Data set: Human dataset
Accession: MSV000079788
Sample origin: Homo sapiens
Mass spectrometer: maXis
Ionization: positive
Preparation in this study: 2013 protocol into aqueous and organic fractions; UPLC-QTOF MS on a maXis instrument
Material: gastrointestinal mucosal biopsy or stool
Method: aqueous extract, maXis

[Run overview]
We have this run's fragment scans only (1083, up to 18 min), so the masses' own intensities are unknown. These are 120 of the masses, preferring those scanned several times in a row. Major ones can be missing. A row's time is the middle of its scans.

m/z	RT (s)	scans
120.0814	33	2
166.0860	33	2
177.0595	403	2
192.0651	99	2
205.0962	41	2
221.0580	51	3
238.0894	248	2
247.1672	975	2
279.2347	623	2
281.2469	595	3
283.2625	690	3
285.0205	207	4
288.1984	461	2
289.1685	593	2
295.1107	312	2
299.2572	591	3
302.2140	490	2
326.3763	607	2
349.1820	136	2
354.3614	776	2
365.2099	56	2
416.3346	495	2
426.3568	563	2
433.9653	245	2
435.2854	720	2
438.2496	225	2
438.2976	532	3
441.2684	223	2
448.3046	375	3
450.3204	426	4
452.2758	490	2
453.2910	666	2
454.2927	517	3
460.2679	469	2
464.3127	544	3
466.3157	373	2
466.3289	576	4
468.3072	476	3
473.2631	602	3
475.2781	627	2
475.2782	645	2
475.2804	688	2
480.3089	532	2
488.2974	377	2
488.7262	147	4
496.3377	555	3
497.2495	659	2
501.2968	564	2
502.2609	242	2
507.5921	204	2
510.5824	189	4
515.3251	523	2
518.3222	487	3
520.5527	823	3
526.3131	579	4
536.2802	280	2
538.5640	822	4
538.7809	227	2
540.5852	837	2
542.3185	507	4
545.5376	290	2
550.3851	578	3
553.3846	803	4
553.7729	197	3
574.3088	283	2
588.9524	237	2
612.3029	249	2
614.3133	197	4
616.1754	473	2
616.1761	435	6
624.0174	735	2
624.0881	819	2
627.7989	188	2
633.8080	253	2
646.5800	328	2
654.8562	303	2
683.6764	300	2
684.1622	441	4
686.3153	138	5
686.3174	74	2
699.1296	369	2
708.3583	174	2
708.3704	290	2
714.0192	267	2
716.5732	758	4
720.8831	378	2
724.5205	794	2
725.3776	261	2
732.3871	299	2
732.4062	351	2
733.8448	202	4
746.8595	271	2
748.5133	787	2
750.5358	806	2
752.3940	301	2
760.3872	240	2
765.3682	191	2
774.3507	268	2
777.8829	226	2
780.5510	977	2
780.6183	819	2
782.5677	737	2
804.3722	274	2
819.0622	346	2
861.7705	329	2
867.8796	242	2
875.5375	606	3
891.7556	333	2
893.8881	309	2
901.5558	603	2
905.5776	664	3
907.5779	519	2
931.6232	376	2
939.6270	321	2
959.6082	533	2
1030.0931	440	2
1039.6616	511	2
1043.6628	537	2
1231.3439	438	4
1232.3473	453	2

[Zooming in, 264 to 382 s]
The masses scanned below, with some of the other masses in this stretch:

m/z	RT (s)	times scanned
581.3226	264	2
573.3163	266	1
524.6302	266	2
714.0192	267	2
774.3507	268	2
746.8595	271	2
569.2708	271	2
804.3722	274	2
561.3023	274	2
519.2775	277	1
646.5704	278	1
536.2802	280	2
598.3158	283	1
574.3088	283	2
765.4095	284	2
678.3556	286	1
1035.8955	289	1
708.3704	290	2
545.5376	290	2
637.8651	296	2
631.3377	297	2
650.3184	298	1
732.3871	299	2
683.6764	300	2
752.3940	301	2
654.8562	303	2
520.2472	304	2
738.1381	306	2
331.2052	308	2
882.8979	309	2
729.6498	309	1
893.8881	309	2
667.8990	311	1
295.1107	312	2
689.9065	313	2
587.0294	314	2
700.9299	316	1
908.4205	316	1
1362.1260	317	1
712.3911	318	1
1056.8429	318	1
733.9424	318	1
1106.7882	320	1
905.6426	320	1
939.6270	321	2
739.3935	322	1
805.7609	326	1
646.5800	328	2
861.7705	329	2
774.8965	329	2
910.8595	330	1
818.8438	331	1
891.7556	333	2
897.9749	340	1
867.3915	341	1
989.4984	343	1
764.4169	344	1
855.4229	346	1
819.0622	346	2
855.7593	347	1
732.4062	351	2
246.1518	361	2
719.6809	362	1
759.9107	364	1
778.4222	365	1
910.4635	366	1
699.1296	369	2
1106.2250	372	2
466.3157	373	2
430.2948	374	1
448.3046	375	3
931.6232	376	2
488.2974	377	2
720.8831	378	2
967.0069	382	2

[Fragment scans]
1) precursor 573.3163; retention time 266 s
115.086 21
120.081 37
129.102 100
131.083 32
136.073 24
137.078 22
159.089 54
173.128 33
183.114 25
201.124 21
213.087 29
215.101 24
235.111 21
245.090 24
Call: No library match. No confident formula. Small ions: 115.086 C5H11N2O+.

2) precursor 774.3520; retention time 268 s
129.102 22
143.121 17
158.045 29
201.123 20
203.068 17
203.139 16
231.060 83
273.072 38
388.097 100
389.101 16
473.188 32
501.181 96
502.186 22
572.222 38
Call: Ion formula probably C32H52N7O15+. Estimated probability 0.55.

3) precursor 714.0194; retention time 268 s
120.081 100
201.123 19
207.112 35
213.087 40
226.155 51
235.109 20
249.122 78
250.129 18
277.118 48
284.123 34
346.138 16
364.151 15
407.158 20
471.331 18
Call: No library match. No confident formula.

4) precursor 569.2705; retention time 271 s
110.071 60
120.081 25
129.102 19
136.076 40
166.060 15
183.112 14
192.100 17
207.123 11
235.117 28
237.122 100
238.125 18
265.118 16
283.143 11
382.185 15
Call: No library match. No confident formula.

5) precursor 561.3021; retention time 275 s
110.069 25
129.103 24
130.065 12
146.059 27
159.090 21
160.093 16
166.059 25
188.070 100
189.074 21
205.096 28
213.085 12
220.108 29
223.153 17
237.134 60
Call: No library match. No confident formula. Small ions: 130.065 C9H8N+.

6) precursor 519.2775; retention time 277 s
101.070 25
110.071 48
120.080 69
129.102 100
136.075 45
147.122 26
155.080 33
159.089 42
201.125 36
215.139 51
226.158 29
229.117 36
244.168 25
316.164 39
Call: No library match. No confident formula. Small ions: 101.070 C4H9N2O+.

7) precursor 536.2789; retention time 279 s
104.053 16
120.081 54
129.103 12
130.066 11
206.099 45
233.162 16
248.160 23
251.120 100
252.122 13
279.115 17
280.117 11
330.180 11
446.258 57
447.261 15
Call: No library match. No confident formula. Small ions: 130.066 C9H8N+.

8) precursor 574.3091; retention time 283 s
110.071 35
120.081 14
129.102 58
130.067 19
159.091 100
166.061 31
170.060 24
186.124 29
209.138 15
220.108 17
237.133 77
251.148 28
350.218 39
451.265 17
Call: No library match. No confident formula.

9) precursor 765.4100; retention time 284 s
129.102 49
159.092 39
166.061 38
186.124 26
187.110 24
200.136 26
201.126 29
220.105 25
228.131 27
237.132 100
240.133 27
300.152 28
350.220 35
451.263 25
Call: Ion formula probably C35H57N8O11+. This ion alone may not settle the call. Estimated probability 0.58.

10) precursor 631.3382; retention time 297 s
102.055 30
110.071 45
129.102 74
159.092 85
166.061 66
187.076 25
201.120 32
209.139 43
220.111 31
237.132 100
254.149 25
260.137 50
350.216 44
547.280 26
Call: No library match. No confident formula. Small ions: 102.055 C4H8NO2+.

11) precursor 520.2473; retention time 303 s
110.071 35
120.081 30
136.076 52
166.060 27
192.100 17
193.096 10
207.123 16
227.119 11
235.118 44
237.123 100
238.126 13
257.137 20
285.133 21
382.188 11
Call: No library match. No confident formula.

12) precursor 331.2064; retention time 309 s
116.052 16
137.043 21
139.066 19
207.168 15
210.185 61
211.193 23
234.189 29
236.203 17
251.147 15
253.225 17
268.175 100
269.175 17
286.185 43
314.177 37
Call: The ion is C16H31N2O3S+. Estimated probability 0.93. Likely class: Carboxylic acids and derivatives. A better scan would help confirm this.

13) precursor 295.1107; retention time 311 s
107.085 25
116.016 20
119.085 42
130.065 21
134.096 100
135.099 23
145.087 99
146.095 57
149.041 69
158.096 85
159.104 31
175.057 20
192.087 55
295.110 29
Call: Likely formula C14H18N2O3S ([M+H]+, ion C14H19N2O3S+). Estimated probability 0.96.

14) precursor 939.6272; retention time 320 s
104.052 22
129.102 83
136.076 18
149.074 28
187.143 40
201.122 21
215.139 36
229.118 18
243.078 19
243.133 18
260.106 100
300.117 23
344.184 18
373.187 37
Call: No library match. No confident formula.

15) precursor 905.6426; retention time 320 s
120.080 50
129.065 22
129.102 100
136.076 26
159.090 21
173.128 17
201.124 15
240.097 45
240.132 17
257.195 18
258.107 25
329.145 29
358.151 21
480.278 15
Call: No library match. No confident formula.

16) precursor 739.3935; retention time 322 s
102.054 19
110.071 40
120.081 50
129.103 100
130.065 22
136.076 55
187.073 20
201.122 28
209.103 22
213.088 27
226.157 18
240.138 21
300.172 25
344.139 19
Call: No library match. No confident formula. Small ions: 130.065 C9H8N+, 102.054 C4H8NO2+. Possible markers: 130.065 (indole methylene).

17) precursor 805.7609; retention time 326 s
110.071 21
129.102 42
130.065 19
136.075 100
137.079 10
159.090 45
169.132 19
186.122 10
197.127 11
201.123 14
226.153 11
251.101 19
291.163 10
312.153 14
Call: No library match. No confident formula.

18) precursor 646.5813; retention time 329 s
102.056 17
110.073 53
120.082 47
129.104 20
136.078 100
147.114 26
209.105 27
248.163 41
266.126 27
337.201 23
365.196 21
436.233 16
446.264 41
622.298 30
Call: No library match. No confident formula. Small ions: 102.056 C4H8NO2+.

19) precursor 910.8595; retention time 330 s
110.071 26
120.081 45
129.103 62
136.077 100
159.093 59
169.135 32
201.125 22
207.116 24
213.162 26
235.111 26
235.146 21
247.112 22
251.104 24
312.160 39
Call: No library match. No confident formula.

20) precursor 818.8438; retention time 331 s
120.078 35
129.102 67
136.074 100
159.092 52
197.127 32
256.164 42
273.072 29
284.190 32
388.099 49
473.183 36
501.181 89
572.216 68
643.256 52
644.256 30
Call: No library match. No confident formula.

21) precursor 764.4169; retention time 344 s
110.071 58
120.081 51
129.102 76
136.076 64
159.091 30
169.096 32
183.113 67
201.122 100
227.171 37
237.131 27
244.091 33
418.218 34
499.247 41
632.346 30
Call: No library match. No confident formula.

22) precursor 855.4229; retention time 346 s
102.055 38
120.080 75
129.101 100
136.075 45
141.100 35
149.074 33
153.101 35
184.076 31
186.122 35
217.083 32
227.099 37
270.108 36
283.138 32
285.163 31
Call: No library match. No confident formula. Small ions: 102.055 C4H8NO2+.

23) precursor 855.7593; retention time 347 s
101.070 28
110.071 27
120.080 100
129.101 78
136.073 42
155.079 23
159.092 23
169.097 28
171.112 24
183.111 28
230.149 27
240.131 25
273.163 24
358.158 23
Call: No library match. No confident formula. Small ions: 101.070 C4H9N2O+.

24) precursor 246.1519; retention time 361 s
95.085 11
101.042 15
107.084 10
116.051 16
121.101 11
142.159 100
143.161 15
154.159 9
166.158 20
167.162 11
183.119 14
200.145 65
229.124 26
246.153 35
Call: Ion formula probably C12H24NO2S+. Estimated probability 0.77.

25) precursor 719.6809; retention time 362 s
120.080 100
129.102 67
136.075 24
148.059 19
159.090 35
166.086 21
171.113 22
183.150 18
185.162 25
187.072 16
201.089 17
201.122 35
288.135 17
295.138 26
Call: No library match. No confident formula.

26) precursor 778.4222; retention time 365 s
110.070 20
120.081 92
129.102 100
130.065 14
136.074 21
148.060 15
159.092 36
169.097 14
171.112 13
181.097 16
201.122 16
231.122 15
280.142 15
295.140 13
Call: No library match. No confident formula.

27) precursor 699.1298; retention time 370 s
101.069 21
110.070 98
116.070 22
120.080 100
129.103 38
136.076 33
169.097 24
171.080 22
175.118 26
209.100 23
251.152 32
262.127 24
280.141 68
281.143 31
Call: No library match. No confident formula. Small ions: 116.070 C5H10NO2+, 101.069 C4H9N2O+.

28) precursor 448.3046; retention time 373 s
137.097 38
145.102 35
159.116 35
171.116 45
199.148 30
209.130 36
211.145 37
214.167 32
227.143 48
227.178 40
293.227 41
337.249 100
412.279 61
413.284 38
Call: The ion is C26H42NO5+. Estimated probability 1.00. Likely class: Steroids and steroid derivatives. Possibly formed in the source.

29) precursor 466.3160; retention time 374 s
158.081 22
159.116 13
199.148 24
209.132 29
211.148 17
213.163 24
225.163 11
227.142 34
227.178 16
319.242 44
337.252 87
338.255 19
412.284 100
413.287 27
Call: [M+H]+ of glycocholic acid (C26H43NO6); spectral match. CC(CCC(=O)NCC(=O)O)C1CCC2C3C(O)CC4CC(O)CCC4(C)C3CC(O)C12C. Compound class: Steroids and steroid derivatives.

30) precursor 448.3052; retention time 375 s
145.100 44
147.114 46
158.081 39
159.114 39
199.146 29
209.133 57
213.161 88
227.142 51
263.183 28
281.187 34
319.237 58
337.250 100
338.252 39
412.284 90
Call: The ion is C26H42NO5+. Estimated probability 1.00. Likely class: Steroids and steroid derivatives. Possibly formed in the source.

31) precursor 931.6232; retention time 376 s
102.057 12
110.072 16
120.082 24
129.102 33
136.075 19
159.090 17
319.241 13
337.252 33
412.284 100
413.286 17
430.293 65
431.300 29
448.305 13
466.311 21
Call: Appears at about the same time as scan 29, and the two masses fit one molecule, C26H43NO6, as [M+H]+ there and [2M+H]+ here. So this ion is probably C52H87N2O12+.

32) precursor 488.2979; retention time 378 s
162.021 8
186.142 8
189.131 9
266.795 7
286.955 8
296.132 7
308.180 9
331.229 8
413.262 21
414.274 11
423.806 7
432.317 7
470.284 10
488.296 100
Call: Elutes with scan 29, and together they fit one molecule, C26H43NO6, as [M+H]+ there and [M+Na]+ here. The ion is then C26H43NNaO6+.

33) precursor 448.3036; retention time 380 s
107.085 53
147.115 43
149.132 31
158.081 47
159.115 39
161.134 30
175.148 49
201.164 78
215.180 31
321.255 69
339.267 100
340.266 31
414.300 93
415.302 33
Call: [M+H-H2O]+ of C26H43NO6; a weak lead is glycocholic acid, CC(CCC(=O)NCC(=O)O)C1CCC2C3C(O)CC4CC(O)CCC4(C)C3CC(O)C12C or something close to it. Estimated probability 0.64. Likely class: Steroids and steroid derivatives.

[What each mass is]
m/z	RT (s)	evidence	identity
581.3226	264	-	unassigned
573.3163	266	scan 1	unassigned
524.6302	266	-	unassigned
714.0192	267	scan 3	unassigned
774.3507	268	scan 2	tentatively C32H52N7O15+
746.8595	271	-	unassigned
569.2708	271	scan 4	unassigned
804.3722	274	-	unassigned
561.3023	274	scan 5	unassigned
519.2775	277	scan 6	unassigned
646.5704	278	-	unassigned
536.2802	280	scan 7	unassigned
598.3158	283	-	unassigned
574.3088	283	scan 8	unassigned
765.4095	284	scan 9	tentatively C35H57N8O11+
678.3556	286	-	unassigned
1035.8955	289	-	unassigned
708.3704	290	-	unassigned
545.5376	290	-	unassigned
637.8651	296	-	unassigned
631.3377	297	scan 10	unassigned
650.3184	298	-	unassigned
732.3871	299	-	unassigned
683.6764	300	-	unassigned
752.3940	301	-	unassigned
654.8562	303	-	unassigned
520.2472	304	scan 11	unassigned
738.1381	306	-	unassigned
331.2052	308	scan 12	probably C16H31N2O3S+
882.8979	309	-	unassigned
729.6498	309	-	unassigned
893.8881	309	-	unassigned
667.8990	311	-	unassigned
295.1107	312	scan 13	probably C14H18N2O3S [M+H]+
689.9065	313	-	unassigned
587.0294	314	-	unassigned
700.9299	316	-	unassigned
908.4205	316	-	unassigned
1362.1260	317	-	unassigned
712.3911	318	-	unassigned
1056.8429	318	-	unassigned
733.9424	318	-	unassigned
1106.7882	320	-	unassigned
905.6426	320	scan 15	unassigned
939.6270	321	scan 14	unassigned
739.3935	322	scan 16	unassigned
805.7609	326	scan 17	unassigned
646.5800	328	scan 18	unassigned
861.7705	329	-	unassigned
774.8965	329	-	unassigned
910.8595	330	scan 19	unassigned
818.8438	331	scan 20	unassigned
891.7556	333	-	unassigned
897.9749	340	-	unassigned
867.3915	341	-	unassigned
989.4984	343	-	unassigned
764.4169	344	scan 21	unassigned
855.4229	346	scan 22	unassigned
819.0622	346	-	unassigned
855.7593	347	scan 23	unassigned
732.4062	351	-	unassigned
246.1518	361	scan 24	tentatively C12H24NO2S+
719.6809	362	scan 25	unassigned
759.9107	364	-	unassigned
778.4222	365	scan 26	unassigned
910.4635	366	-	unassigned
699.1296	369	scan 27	unassigned
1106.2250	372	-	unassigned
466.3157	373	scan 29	putatively glycocholic acid, C26H43NO6 [M+H]+
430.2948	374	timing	probably [M+H-2H2O]+ of the molecule that gives 466.3157 (putatively glycocholic acid)
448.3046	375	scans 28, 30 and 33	tentatively glycocholic acid or an isomer, C26H43NO6 [M+H-H2O]+
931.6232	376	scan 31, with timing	probably [2M+H]+ of the molecule that gives 466.3157 (putatively glycocholic acid)
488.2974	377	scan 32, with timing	probably [M+Na]+ of the molecule that gives 466.3157 (putatively glycocholic acid)
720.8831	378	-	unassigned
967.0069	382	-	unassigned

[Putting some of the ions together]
- At 373 s, 4 masses probably come from one molecule, putatively glycocholic acid (C26H43NO6): 466.3157 [M+H]+, 488.2974 [M+Na]+, 430.2948 [M+H-2H2O]+ and 931.6232 [2M+H]+.